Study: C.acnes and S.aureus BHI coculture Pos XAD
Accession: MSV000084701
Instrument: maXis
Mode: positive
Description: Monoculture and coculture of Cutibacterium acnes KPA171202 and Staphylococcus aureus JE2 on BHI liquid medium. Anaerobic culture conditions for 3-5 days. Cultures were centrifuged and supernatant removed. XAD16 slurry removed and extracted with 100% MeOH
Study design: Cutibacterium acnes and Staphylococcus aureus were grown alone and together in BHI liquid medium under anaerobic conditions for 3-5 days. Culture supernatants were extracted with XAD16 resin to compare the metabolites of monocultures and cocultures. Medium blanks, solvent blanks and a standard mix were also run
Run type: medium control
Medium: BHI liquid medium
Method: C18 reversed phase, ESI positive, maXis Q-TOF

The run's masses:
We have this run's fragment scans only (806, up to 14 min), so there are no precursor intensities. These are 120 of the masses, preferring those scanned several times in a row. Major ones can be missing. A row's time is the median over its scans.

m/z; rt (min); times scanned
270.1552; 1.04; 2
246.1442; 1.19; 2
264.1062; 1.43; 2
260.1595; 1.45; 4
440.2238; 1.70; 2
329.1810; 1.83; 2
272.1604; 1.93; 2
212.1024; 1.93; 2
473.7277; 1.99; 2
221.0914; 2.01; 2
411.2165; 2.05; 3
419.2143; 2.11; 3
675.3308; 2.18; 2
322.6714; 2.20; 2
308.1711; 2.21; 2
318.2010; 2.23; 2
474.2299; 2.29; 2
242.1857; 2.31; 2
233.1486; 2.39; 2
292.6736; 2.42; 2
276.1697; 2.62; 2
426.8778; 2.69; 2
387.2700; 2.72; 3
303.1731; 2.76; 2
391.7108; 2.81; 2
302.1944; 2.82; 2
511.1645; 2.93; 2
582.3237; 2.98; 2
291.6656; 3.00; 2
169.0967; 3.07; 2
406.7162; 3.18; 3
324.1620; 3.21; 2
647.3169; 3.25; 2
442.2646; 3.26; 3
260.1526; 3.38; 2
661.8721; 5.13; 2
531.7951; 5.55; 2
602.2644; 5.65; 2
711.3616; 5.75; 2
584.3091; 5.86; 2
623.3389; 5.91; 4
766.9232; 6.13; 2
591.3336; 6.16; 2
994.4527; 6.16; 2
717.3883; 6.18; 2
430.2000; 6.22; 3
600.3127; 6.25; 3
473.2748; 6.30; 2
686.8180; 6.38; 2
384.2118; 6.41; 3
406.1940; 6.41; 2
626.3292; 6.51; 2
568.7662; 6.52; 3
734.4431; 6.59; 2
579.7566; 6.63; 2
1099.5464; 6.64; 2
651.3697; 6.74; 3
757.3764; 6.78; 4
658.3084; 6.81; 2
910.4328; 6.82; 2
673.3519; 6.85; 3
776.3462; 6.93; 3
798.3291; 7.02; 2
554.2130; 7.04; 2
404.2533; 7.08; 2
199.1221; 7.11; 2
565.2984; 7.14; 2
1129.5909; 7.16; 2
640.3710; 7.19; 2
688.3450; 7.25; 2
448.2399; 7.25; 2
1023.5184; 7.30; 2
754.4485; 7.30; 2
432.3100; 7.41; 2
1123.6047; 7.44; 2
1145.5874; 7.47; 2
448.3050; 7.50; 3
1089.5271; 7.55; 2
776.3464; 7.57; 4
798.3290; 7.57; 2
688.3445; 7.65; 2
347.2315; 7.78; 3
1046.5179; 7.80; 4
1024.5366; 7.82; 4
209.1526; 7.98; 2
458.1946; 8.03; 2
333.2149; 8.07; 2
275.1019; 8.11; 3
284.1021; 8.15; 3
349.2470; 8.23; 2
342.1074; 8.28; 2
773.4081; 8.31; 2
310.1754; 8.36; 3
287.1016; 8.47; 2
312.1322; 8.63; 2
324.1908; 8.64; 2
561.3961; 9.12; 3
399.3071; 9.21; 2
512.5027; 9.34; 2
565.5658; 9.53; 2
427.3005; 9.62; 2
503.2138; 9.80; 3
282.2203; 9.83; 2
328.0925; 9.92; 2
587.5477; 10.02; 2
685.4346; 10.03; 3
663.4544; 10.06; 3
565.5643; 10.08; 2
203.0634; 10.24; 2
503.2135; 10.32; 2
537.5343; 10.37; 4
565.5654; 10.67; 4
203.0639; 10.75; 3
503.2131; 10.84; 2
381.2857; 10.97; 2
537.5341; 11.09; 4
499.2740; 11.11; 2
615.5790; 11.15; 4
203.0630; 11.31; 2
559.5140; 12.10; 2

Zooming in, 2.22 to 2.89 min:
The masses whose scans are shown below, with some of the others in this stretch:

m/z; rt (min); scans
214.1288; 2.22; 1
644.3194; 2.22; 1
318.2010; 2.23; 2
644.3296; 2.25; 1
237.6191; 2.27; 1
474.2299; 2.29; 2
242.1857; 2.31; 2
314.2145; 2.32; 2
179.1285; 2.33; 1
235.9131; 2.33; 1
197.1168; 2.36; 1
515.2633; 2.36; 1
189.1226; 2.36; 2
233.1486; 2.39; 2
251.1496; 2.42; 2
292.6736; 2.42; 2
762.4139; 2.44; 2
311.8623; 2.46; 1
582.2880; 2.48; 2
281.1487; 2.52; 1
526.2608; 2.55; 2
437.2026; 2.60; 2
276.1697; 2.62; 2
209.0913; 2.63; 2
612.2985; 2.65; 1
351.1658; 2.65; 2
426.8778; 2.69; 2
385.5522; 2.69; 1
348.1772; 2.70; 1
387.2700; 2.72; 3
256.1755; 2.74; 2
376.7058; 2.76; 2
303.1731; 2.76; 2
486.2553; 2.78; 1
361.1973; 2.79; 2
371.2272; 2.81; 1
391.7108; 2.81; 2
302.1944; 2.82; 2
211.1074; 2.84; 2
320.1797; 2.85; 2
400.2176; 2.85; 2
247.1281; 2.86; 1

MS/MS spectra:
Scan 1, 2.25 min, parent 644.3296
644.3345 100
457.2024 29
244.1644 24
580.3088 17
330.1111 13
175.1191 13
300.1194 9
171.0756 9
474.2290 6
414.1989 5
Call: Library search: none. No formula scored well. Low-mass fragments fit 171.0756 C7H11N2O3+.

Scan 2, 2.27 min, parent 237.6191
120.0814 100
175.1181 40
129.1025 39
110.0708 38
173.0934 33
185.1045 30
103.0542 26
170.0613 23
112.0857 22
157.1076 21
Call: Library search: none. No formula scored well.

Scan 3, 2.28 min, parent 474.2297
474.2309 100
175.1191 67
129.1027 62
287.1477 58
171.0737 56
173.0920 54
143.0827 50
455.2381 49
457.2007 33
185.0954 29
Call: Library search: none. No formula scored well. Losses from the precursor: NH3 to 457.2007. Low-mass fragments fit 129.1027 C6H13N2O+.

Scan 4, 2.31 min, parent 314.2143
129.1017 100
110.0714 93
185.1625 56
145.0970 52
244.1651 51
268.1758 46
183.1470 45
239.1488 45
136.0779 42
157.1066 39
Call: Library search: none. No formula scored well.

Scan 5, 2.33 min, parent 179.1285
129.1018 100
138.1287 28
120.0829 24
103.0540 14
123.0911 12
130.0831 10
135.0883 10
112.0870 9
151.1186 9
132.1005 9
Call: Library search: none. No formula scored well. Low-mass fragments fit 123.0911 C7H11N2+.

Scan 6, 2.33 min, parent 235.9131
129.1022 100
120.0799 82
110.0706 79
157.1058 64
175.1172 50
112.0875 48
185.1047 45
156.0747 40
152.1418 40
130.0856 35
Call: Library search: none. No formula scored well.

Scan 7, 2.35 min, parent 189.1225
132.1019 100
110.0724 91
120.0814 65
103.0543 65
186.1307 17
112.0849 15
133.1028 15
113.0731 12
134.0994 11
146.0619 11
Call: Ion C8H17N2O3+, likely [M+H]+ of C8H16N2O3; structure open.

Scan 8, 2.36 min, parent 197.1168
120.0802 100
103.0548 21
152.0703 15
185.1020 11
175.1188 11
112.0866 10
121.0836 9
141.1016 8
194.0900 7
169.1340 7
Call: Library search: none. No formula scored well.

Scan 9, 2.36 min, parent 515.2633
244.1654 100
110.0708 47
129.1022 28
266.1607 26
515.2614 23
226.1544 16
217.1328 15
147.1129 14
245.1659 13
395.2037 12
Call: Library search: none. No formula scored well. Low-mass fragments fit 129.1022 C6H13N2O+.

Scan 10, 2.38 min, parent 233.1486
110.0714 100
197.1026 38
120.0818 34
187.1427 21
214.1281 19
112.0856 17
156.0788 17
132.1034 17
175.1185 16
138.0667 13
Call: Ion formula probably C10H21N2O4+. A better scan would help confirm this.

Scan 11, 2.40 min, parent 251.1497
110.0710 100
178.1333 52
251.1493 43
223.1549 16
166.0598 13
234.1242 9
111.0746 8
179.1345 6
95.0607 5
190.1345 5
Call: The ion is C12H19N4O2+. Estimated probability 1.00. Class: Carboxylic acids and derivatives.
Peak formulas, by exact mass:
251.1493: precursor
234.1242: C12H16N3O2+ (loss of NH3)
223.1549: C11H19N4O+ (loss of CO)
178.1333: C10H16N3+ (loss of C2H3NO2)
166.0598: C7H8N3O2+ (loss of C5H11N)
110.0710: C5H8N3+
95.0607: C5H7N2+

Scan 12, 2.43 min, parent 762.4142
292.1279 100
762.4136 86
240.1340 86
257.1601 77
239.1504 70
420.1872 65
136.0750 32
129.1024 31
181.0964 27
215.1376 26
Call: Ion C35H56N9O10+, likely [M+H]+ of C35H55N9O10; structure open. Estimated probability 0.90. Class: Polypeptides.
Peak formulas, by exact mass:
762.4136: precursor
257.1601: C11H21N4O3+
240.1340: C11H18N3O3+
239.1504: C11H19N4O2+
215.1376: C10H19N2O3+
181.0964: C9H13N2O2+
136.0750: C8H10NO+
129.1024: C6H13N2O+
Structure candidates for C35H55N9O10 [M+H]+, most likely first:
CC(C)C(NC(=O)C1CCCN1C(=O)C(CCCCN)NC(=O)C(CCC(N)=O)NC(=O)C(CCC(N)=O)NC(=O)C(N)Cc1ccc(O)cc1)C(=O)O (in silico): 21%
not listed: 79%

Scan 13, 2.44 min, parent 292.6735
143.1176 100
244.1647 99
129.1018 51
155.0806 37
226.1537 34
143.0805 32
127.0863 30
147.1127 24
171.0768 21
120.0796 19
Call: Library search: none. No formula scored well.

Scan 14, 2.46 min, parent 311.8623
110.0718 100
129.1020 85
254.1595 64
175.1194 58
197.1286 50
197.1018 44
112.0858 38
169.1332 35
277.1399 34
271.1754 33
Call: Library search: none. No formula scored well.

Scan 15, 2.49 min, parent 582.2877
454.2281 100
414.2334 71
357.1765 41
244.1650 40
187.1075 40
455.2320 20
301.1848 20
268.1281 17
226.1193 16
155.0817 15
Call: Ion C25H40N7O9+, likely [M+H]+ of C25H39N7O9; structure open. Estimated probability 0.75.
Peak formulas, by exact mass:
454.2281: C20H32N5O7+
414.2334: C18H32N5O6+
357.1765: C15H25N4O6+
244.1650: C11H22N3O3+
187.1075: C8H15N2O3+
155.0817: C7H11N2O2+
Structure candidates for C25H39N7O9 [M+H]+, most likely first:
CC(N)C(=O)NCC(=O)N1CCCC1C(=O)N1CC(O)CC1C(=O)NCC(=O)N1CCCC1C(=O)NC(C)C(=O)O (in silico): 16%
not listed: 84%

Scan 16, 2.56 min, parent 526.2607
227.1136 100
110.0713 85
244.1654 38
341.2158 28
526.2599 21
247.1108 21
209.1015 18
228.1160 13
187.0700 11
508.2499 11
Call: [M+H]+ of C22H35N7O8; a weak lead is CC(C)CC(NC(=O)CNC(=O)C(N)CCC(=O)O)C(=O)NC(Cc1cnc[nH]1)C(=O)NC(C)C(=O)O or something close to it. Estimated probability 0.52. Class: Polypeptides.
Peak formulas, by exact mass:
526.2599: precursor
508.2499: C22H34N7O7+ (loss of H2O)
244.1654: C11H22N3O3+
227.1136: C9H15N4O3+
187.0700: C7H11N2O4+
110.0713: C5H8N3+
Structure candidates for C22H35N7O8 [M+H]+, most likely first:
CC(C)CC(NC(=O)CNC(=O)C(N)CCC(=O)O)C(=O)NC(Cc1cnc[nH]1)C(=O)NC(C)C(=O)O: 24%
CCC(C)C(NC(=O)CNC(=O)C(N)CCC(=O)O)C(=O)NC(Cc1cnc[nH]1)C(=O)NC(C)C(=O)O (in silico): 3%
not listed: 73%

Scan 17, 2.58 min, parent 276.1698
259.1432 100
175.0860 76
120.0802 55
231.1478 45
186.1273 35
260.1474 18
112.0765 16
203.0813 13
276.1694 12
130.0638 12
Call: The ion is C15H22N3O2+. Estimated probability 1.00. Class: Carboxylic acids and derivatives.
Peak formulas, by exact mass:
276.1694: precursor
259.1432: C15H19N2O2+ (loss of NH3)
231.1478: C14H19N2O+ (loss of CH3NO)
203.0813: C11H11N2O2+ (loss of C4H11N)
186.1273: C13H16N+ (loss of C2H6N2O2)
175.0860: C10H11N2O+
130.0638: C9H8N+
Structure candidates for C15H21N3O2 [M+H]+, most likely first:
3-(4-aminobutyl)-6-benzylpiperazine-2,5-dione, NCCCCC1NC(=O)C(Cc2ccccc2)NC1=O: 18%
CC(C)(N)CC1NC(=O)C(Cc2ccccc2)NC1=O (in silico): 3%
not listed: 79%

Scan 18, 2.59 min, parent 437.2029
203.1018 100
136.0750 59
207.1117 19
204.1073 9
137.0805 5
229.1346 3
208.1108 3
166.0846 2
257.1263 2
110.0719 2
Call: Ion C20H29N4O7+, likely [M+H]+ of C20H28N4O7; structure open. Estimated probability 0.94. Class: Polypeptides.
Peak formulas, by exact mass:
207.1117: C11H15N2O2+
203.1018: C8H15N2O4+
136.0750: C8H10NO+
Structure candidates for C20H28N4O7 [M+H]+, most likely first:
CC(N)C(=O)NC(Cc1ccc(O)cc1)C(=O)N1CCCC1C(=O)NC(CO)C(=O)O (in silico): 21%
not listed: 79%

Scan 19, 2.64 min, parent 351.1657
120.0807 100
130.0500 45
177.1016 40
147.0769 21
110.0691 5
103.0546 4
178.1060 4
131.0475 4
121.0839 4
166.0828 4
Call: [M+H]+ of C16H22N4O5; a weak lead is Gly-Phe-Gln, NCC(=O)NC(Cc1ccccc1)C(=O)NC(CCC(N)=O)C(=O)O or something close to it. Estimated probability 0.69.
Peak formulas, by exact mass:
177.1016: C10H13N2O+
147.0769: C5H11N2O3+
130.0500: C5H8NO3+
103.0546: C8H7+

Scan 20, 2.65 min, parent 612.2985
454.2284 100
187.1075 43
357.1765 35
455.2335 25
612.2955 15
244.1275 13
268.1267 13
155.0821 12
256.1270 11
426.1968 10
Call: Ion formula probably C26H42N7O10+. Estimated probability 0.68.
Peak formulas, by exact mass:
612.2955: precursor
454.2284: C20H32N5O7+
426.1968: C18H28N5O7+
244.1275: C10H18N3O4+
187.1075: C8H15N2O3+

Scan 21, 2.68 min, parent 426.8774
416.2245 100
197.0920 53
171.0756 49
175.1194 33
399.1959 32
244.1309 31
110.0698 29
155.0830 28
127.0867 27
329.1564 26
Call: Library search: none. No formula scored well. Low-mass fragments fit 171.0756 C7H11N2O3+, 127.0867 C6H11N2O+.

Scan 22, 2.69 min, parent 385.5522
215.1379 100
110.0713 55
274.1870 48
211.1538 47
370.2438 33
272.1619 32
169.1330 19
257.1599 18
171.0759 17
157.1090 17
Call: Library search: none. No formula scored well.

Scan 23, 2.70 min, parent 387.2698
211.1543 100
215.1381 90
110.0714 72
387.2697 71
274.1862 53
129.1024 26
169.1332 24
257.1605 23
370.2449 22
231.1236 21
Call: Ion C17H35N6O4+, likely [M+H]+ of C17H34N6O4; structure open. Estimated probability 0.86.
Peak formulas, by exact mass:
387.2697: precursor
370.2449: C17H32N5O4+ (loss of NH3)
274.1862: C11H24N5O3+
257.1605: C11H21N4O3+
231.1236: C14H17NO2+•
215.1381: C10H19N2O3+
211.1543: C10H19N4O+
169.1332: C9H17N2O+
129.1024: C6H13N2O+
110.0714: C5H8N3+

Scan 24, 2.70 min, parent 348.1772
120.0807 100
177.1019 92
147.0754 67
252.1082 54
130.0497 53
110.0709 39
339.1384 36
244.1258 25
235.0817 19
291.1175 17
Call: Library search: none. No formula scored well. Low-mass fragments fit 147.0754 C5H11N2O3+, 130.0497 C5H8NO3+.

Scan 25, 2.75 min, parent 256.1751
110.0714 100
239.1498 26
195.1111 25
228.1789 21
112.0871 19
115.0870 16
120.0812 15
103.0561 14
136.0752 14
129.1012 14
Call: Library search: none. Ranked ion formulas (unconfirmed): C11H22N5O2+ 0.09. Losses from the precursor: CO to 228.1789. Low-mass fragments fit 115.0870 C5H11N2O+.

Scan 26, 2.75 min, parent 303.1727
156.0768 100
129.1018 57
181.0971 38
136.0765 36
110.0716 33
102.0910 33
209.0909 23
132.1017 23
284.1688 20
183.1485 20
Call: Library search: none. Ranked ion formulas (unconfirmed): C14H27N2O3S+ 0.24.

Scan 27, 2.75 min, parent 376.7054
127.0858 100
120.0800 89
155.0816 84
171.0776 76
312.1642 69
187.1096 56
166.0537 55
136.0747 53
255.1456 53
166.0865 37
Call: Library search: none. No formula scored well. Low-mass fragments fit 166.0865 C9H12NO2+.

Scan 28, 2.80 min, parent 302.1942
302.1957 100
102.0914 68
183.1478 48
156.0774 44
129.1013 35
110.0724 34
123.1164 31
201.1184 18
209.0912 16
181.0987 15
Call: Ion formula probably C15H28NO5+. A better scan would help confirm this. Estimated probability 0.80.
Peak formulas, by exact mass:
123.1164: C9H15+
102.0914: C5H12NO+
Structure candidates for C15H27NO5 [M+H]+, most likely first:
CC1(C)CC(OC(=O)CCC(=O)O)CC(C)(C)N1CCO: 10%
CCON1C(C)(C)CC(OC(=O)CCC(=O)O)CC1(C)C: 8%
not listed: 82%

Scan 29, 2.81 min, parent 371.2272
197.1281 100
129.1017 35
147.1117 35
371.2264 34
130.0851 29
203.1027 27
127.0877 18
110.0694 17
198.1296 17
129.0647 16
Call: Ion C17H31N4O5+, likely [M+H]+ of C17H30N4O5; structure open. Estimated probability 0.82.
Peak formulas, by exact mass:
371.2264: precursor
203.1027: C8H15N2O4+
197.1281: C10H17N2O2+
147.1117: C6H15N2O2+
130.0851: C6H12NO2+
129.1017: C6H13N2O+
129.0647: C5H9N2O2+
Structure candidates for C17H30N4O5 [M+H]+, most likely first:
Pyroglutamylisoleucyllysine, CCC(C)C(NC(=O)C1CCC(=O)N1)C(=O)NC(CCCCN)C(=O)O: 11%
PyroGlu-Leu-Lys, CC(C)CC(NC(=O)C1CCC(=O)N1)C(=O)NC(CCCCN)C(=O)O: 11%
not listed: 78%

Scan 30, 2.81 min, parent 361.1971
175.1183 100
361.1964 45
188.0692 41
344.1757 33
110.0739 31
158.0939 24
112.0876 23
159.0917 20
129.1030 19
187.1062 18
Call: Ion C17H25N6O3+, likely [M+H]+ of C17H24N6O3; structure open. Estimated probability 0.75.
Peak formulas, by exact mass:
361.1964: precursor
188.0692: C11H10NO2+
187.1062: C8H15N2O3+
175.1183: C6H15N4O2+
159.0917: C10H11N2+
Structure candidates for C17H24N6O3 [M+H]+, most likely first:
tryptophylarginine, NC(N)=NCCCC(NC(=O)C(N)Cc1c[nH]c2ccccc12)C(=O)O: 38%
N=C(N)NCCCC(N)C(=O)NC(Cc1c[nH]c2ccccc12)C(=O)O: 29%
not listed: 33%

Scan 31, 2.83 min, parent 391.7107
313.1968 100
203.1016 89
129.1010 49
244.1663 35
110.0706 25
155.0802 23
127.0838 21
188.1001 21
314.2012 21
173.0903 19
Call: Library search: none. No formula scored well. Low-mass fragments fit 110.0706 C5H8N3+. Often a marker: 110.0706 (histidine immonium); isomers are possible.

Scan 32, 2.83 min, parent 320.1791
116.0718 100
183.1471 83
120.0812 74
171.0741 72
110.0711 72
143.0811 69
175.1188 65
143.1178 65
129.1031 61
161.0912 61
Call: Ion formula probably C13H26N3O6+. The call may need more than this one scan. Estimated probability 0.63.
Peak formulas, by exact mass:
161.0912: C6H13N2O3+
143.1178: C7H15N2O+
143.0811: C6H11N2O2+
110.0711: C5H8N3+

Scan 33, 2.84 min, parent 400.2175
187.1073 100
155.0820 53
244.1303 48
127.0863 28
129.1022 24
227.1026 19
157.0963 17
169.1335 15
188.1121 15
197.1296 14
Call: Ion C17H30N5O6+, likely [M+H]+ of C17H29N5O6; structure open. Estimated probability 0.89. Class: Polypeptides.
Peak formulas, by exact mass:
227.1026: C10H15N2O4+
187.1073: C8H15N2O3+
169.1335: C9H17N2O+
157.0963: C7H13N2O2+
155.0820: C7H11N2O2+
129.1022: C6H13N2O+
127.0863: C6H11N2O+

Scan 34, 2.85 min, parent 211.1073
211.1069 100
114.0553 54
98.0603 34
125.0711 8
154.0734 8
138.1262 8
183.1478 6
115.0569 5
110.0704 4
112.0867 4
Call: Ion C10H15N2O3+, likely [M+H]+ of C10H14N2O3; structure open. A better scan would help confirm this. Estimated probability 0.78.
Peak formulas, by exact mass:
211.1069: precursor
154.0734: C7H10N2O2+•
125.0711: C6H9N2O+ (loss of C4H6O2)
114.0553: C5H8NO2+ (loss of C5H7NO)
98.0603: C5H8NO+

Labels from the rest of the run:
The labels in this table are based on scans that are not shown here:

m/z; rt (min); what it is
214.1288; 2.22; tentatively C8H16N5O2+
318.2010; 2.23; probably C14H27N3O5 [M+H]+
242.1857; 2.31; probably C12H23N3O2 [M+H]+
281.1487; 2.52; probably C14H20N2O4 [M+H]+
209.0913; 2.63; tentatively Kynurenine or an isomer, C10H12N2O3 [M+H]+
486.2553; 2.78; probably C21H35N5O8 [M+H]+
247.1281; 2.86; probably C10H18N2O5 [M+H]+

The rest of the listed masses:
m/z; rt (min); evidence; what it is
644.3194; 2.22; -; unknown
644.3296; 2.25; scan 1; unknown
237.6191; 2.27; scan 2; unknown
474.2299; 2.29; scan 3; unknown
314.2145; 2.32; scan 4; unknown
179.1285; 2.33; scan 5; unknown
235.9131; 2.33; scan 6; unknown
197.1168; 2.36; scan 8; unknown
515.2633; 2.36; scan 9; unknown
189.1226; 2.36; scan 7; probably C8H16N2O3 [M+H]+
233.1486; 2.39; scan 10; tentatively C10H21N2O4+
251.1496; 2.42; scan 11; C12H19N4O2+
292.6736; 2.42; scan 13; unknown
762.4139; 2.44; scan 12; probably C35H55N9O10 [M+H]+
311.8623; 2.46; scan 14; unknown
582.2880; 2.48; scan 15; probably C25H39N7O9 [M+H]+
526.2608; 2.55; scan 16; tentatively CC(C)CC(NC(=O)CNC(=O)C(N)CCC(=O)O)C(=O)NC(Cc1cnc[nH]1)C(=O)NC(C)C(=O)O or an isomer, C22H35N7O8 [M+H]+
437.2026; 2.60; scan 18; probably C20H28N4O7 [M+H]+
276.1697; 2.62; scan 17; C15H22N3O2+
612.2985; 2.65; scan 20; tentatively C26H42N7O10+
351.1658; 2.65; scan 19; tentatively Gly-Phe-Gln or an isomer, C16H22N4O5 [M+H]+
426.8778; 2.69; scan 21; unknown
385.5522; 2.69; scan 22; unknown
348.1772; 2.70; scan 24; unknown
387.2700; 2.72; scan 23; probably C17H34N6O4 [M+H]+
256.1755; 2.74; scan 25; unknown
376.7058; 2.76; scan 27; unknown
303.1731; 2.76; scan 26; unknown
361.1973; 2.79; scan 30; probably C17H24N6O3 [M+H]+
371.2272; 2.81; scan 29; probably C17H30N4O5 [M+H]+
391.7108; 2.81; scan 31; unknown
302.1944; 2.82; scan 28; tentatively C15H28NO5+
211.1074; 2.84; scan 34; probably C10H14N2O3 [M+H]+
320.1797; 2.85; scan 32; tentatively C13H26N3O6+
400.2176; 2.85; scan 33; probably C17H29N5O6 [M+H]+